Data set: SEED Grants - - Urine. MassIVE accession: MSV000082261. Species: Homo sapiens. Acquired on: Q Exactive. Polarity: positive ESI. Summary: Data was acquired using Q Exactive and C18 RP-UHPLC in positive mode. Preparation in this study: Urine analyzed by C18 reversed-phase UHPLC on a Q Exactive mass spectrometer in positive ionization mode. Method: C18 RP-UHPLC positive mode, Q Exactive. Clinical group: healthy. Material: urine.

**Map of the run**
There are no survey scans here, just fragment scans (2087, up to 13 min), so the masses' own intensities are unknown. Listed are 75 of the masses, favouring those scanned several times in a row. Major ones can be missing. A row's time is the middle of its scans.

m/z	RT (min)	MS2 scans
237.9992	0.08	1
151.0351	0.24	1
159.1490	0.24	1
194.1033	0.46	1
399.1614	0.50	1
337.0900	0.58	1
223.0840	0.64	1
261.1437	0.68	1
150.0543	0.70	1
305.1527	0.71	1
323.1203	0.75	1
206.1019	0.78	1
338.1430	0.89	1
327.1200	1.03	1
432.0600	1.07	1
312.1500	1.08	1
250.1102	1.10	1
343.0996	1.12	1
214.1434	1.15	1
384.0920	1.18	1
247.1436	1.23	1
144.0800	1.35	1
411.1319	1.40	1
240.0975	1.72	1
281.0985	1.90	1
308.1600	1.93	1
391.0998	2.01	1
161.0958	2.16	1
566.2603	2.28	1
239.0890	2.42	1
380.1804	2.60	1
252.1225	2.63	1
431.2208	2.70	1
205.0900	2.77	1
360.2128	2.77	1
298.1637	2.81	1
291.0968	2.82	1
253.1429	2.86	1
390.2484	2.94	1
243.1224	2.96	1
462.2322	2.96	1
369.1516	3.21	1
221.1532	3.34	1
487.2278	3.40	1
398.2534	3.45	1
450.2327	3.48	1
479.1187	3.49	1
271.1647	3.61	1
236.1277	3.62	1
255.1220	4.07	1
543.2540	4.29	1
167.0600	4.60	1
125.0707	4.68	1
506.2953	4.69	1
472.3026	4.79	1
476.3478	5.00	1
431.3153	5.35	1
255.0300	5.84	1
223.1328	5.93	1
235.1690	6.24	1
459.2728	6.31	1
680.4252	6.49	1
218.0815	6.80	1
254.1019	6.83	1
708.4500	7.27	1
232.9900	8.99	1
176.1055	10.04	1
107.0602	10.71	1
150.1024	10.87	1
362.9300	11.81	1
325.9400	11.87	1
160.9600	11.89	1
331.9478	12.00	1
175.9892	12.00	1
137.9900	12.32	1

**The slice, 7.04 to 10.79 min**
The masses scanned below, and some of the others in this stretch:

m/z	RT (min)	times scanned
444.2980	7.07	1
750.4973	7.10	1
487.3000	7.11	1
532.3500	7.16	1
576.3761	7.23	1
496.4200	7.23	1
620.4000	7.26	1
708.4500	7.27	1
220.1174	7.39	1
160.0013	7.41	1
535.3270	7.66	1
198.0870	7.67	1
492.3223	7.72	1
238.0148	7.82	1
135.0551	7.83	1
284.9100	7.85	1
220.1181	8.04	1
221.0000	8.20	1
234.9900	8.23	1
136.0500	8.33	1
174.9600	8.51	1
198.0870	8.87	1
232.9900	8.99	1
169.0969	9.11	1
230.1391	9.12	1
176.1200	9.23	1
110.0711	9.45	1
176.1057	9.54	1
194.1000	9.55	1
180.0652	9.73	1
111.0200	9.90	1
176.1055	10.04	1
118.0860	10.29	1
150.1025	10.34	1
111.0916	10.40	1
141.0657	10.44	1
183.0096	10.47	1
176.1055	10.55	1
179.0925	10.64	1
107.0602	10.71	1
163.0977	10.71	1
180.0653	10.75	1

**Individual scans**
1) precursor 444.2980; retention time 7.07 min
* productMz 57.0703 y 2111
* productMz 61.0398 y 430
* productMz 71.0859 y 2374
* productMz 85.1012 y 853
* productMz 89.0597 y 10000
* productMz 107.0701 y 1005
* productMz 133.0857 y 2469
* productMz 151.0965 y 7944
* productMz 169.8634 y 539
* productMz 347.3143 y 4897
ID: [M+NH4]+ of C20H42O7S; probably 2-[2-(2-tetradecoxyethoxy)ethoxy]ethyl hydrogen sulfate, CCCCCCCCCCCCCCOCCOCCOCCOS(=O)(=O)O or a near isomer.
Assigned peaks:
- 347.3143 C20H43O4+
- 151.0965 C6H15O4+
- 133.0857 C6H13O3+
- 107.0701 C4H11O3+
- 89.0597 C4H9O2+
- 85.1012 C6H13+
- 71.0859 C5H11+
- 57.0703 C4H9+

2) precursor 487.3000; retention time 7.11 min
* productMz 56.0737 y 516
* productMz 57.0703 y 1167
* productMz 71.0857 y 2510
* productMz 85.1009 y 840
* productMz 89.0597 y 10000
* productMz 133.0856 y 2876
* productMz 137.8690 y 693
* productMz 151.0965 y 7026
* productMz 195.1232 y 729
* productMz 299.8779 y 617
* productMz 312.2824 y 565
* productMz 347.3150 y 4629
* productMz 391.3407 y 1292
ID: By mass alone: 151.0965 C6H15O4+, 133.0856 C6H13O3+, 89.0597 C4H9O2+, 85.1009 C6H13+, 71.0857 C5H11+, 57.0703 C4H9+. Possible markers: 133.0856 (polyethylene glycol unit), 89.0597 (polyethylene glycol unit).

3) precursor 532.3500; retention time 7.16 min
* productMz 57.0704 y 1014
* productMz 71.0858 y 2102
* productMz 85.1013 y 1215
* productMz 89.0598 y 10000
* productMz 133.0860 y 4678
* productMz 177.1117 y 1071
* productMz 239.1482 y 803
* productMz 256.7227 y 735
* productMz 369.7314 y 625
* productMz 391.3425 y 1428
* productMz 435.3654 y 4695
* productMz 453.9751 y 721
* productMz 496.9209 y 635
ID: [M+NH4]+ of C24H50O9S; a weak lead is CCCCCCCCCCCCCCOCCOCCOCCOCCOCCOS(=O)(=O)O or something close to it.
Assigned peaks:
- 391.3425 C22H47O5+
- 239.1482 C10H23O6+
- 177.1117 C8H17O4+
- 133.0860 C6H13O3+
- 89.0598 C4H9O2+
- 85.1013 C6H13+
- 71.0858 C5H11+
- 57.0704 C4H9+

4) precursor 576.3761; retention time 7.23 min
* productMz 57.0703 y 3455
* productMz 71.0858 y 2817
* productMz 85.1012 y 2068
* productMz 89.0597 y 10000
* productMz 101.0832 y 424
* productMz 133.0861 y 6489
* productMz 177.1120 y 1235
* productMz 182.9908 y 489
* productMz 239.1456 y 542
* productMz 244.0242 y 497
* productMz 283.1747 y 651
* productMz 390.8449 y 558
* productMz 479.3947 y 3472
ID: [M+NH4]+ of C26H54O10S; a weak lead is CCCCCCCCCCCCCCOCCOCCOCCOCCOCCOCCOS(=O)(=O)O or something close to it.
Assigned peaks:
- 479.3947 C26H55O7+
- 283.1747 C12H27O7+
- 239.1456 C14H23OS+
- 177.1120 C8H17O4+
- 133.0861 C6H13O3+
- 89.0597 C4H9O2+
- 85.1012 C6H13+
- 71.0858 C5H11+
- 57.0703 C4H9+

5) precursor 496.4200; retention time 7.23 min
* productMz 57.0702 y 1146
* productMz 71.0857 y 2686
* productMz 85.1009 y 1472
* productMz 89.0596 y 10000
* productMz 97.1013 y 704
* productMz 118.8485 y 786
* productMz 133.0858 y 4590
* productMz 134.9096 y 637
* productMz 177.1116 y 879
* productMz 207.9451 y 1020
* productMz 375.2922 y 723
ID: [M+NH4]+ of C26H54O7; a weak lead is 3,6,9,12,15,18-Hexaoxadotriacontan-1-ol, CCCCCCCCCCCCCCOCCOCCOCCOCCOCCOCCO or something close to it.
Ranked candidates for C26H54O7 [M+NH4]+:
- 3,6,9,12,15,18-Hexaoxadotriacontan-1-ol, CCCCCCCCCCCCCCOCCOCCOCCOCCOCCOCCO, p=35%
- other, p=65%
Assigned peaks:
- 97.1013 C7H13+
- 85.1009 C6H13+
- 71.0857 C5H11+
- 57.0702 C4H9+

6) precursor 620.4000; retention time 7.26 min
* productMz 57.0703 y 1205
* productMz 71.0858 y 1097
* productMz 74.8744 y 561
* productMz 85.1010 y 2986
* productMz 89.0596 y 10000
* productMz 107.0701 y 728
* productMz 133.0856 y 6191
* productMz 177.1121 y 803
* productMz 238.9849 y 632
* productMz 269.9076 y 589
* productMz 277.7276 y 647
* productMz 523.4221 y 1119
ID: [M+NH4]+ of C28H58O11S; a weak lead is CCCCCCCCCCCCCCOCCOCCOCCOCCOCCOCCOCCOS(=O)(=O)O or something close to it.
Assigned peaks:
- 523.4221 C28H59O8+
- 238.9849 C6H7O8S+
- 177.1121 C8H17O4+
- 133.0856 C6H13O3+
- 107.0701 C4H11O3+
- 89.0596 C4H9O2+
- 85.1010 C6H13+
- 71.0858 C5H11+
- 57.0703 C4H9+

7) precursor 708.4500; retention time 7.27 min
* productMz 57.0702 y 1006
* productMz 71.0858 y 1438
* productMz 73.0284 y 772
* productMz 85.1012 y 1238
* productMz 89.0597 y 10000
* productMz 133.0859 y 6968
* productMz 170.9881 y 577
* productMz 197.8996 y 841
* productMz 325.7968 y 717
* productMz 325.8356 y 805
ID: Ranked ion formulas (unconfirmed): C35H66NO13+ 0.24. By mass alone: 133.0859 C6H13O3+, 89.0597 C4H9O2+, 85.1012 C6H13+, 73.0284 C3H5O2+, 71.0858 C5H11+, 57.0702 C4H9+. Possible markers: 133.0859 (polyethylene glycol unit), 89.0597 (polyethylene glycol unit).

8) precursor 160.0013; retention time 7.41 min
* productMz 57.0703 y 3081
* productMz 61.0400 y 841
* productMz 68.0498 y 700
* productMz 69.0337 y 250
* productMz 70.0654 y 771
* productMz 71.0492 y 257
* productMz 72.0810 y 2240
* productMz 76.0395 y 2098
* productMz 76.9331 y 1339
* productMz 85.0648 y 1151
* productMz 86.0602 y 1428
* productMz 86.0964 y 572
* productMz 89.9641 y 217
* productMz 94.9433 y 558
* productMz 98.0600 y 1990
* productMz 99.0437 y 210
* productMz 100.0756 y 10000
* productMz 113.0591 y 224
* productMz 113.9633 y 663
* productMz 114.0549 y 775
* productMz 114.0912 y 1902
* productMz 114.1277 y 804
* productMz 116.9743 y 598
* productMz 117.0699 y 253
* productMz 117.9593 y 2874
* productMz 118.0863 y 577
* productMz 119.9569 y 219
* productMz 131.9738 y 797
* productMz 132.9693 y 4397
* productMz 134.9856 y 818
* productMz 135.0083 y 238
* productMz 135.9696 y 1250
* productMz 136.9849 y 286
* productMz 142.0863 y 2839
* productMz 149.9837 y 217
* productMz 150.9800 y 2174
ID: By mass alone: 76.0395 C2H6NO2+.

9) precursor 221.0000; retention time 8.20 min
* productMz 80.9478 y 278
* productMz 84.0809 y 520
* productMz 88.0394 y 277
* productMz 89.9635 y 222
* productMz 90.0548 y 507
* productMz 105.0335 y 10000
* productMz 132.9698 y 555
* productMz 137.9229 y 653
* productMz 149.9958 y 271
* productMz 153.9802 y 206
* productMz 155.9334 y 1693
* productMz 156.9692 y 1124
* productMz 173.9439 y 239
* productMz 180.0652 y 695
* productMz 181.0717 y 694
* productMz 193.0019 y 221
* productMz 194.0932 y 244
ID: Unknown.

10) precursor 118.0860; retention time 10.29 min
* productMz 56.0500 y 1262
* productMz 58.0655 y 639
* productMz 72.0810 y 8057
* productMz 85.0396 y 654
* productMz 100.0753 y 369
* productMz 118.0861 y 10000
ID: Ion formula C5H12NO2+; adduct and structure open. Likely class: Carboxylic acids and derivatives.
Assigned peaks:
- 118.0861 precursor
- 100.0753 C5H10NO+
- 72.0810 C4H10N+
- 58.0655 C3H8N+
- 56.0500 C3H6N+

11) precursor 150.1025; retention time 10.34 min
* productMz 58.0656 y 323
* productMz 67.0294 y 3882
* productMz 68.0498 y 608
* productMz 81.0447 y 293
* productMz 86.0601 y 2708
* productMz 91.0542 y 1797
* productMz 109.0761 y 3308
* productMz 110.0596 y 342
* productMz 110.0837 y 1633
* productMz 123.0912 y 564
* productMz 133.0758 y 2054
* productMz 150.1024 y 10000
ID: Ion formula C8H12N3+; adduct and structure open.
Assigned peaks:
- 150.1024 precursor
- 133.0758 C8H9N2+
- 123.0912 C7H11N2+
- 109.0761 C6H9N2+
- 91.0542 C7H7+
- 81.0447 C4H5N2+
- 68.0498 C4H6N+
- 67.0294 C3H3N2+
- 58.0656 C3H8N+

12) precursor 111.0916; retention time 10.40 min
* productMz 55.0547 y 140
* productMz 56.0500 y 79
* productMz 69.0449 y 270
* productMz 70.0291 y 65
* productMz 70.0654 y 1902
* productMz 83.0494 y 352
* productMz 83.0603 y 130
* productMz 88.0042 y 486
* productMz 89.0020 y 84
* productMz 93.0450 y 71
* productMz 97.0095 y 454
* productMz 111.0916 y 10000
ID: Ion formula C6H11N2+; adduct and structure open.
Assigned peaks:
- 111.0916 precursor
- 83.0603 C4H7N2+
- 70.0654 C4H8N+
- 69.0449 C3H5N2+
- 56.0500 C3H6N+
- 55.0547 C4H7+

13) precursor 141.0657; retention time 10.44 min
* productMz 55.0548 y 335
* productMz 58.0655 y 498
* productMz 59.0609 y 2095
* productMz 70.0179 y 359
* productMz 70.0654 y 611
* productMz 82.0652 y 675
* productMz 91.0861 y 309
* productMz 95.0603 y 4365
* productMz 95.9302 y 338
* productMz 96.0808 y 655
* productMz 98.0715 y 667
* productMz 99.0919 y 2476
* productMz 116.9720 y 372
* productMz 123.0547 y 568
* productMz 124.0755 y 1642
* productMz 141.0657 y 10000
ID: Ion C6H9N2O2+, likely [M+H]+ of C6H8N2O2; structure open.
Ranked candidates for C6H8N2O2 [M+H]+:
- Methylimidazoleacetic acid, Cn1cnc(CC(=O)O)c1, p=44%
- imidazole propionate, O=C(O)CCc1c[nH]cn1, p=8%
- other, p=48%
Assigned peaks:
- 141.0657 precursor
- 123.0547 C6H7N2O+
- 95.0603 C5H7N2+
- 82.0652 C5H8N+
- 70.0654 C4H8N+
- 59.0609 C2H7N2+
- 58.0655 C3H8N+
- 55.0548 C4H7+

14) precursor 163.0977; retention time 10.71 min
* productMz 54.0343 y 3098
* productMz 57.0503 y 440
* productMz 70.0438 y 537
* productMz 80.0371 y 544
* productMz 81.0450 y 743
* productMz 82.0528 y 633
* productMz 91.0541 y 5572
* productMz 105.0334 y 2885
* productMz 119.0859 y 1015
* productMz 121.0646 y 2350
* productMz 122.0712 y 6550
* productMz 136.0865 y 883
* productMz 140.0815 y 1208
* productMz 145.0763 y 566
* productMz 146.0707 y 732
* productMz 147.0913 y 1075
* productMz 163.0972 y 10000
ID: Ion formula C8H11N4+; adduct and structure open.
Assigned peaks:
- 163.0972 precursor
- 146.0707 C8H8N3+
- 136.0865 C7H10N3+
- 122.0712 C6H8N3+
- 81.0450 C4H5N2+
- 54.0343 C3H4N+

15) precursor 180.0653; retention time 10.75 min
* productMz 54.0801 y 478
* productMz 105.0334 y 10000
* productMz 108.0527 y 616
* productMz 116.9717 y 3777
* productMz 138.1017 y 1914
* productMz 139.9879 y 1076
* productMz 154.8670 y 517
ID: Ion formula C9H10NO3+; adduct and structure open. Likely class: Benzene and substituted derivatives.
Assigned peaks:
- 105.0334 C7H5O+

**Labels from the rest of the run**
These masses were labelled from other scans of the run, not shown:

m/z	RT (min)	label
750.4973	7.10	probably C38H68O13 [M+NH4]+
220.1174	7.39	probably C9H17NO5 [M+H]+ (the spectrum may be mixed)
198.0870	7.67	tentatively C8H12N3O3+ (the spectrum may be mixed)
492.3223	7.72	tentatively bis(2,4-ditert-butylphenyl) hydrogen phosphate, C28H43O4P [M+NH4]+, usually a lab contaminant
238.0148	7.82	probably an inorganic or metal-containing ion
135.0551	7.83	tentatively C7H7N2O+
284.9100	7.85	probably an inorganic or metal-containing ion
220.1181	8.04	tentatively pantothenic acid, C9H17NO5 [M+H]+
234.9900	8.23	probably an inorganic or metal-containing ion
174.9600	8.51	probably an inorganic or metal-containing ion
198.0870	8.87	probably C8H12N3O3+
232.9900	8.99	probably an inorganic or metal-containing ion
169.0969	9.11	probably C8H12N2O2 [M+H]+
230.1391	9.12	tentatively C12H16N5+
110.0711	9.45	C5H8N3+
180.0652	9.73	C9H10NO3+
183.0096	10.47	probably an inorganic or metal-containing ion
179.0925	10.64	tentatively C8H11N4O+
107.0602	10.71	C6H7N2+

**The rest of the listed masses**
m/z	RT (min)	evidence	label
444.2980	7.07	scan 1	likely 2-[2-(2-tetradecoxyethoxy)ethoxy]ethyl hydrogen sulfate or an isomer, C20H42O7S [M+NH4]+, usually a lab contaminant
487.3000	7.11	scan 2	unassigned
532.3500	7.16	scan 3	tentatively CCCCCCCCCCCCCCOCCOCCOCCOCCOCCOS(=O)(=O)O or an isomer, C24H50O9S [M+NH4]+, usually a lab contaminant
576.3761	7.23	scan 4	tentatively CCCCCCCCCCCCCCOCCOCCOCCOCCOCCOCCOS(=O)(=O)O or an isomer, C26H54O10S [M+NH4]+, usually a lab contaminant
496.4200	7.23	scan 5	tentatively 3,6,9,12,15,18-Hexaoxadotriacontan-1-ol or an isomer, C26H54O7 [M+NH4]+, usually a lab contaminant
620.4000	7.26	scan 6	tentatively CCCCCCCCCCCCCCOCCOCCOCCOCCOCCOCCOCCOS(=O)(=O)O or an isomer, C28H58O11S [M+NH4]+, usually a lab contaminant
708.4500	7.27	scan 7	unassigned
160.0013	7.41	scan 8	unassigned
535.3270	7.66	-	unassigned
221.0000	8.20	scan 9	unassigned
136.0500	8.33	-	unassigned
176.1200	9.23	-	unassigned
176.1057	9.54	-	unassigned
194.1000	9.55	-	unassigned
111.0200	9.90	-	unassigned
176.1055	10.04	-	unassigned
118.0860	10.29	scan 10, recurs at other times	C5H12NO2+ (perhaps background, or a peak's tail)
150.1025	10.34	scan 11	C8H12N3+
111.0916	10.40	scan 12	C6H11N2+
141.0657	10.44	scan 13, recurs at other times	probably C6H8N2O2 [M+H]+ (perhaps background, or a peak's tail)
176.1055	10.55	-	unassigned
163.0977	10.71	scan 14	C8H11N4+
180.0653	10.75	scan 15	C9H10NO3+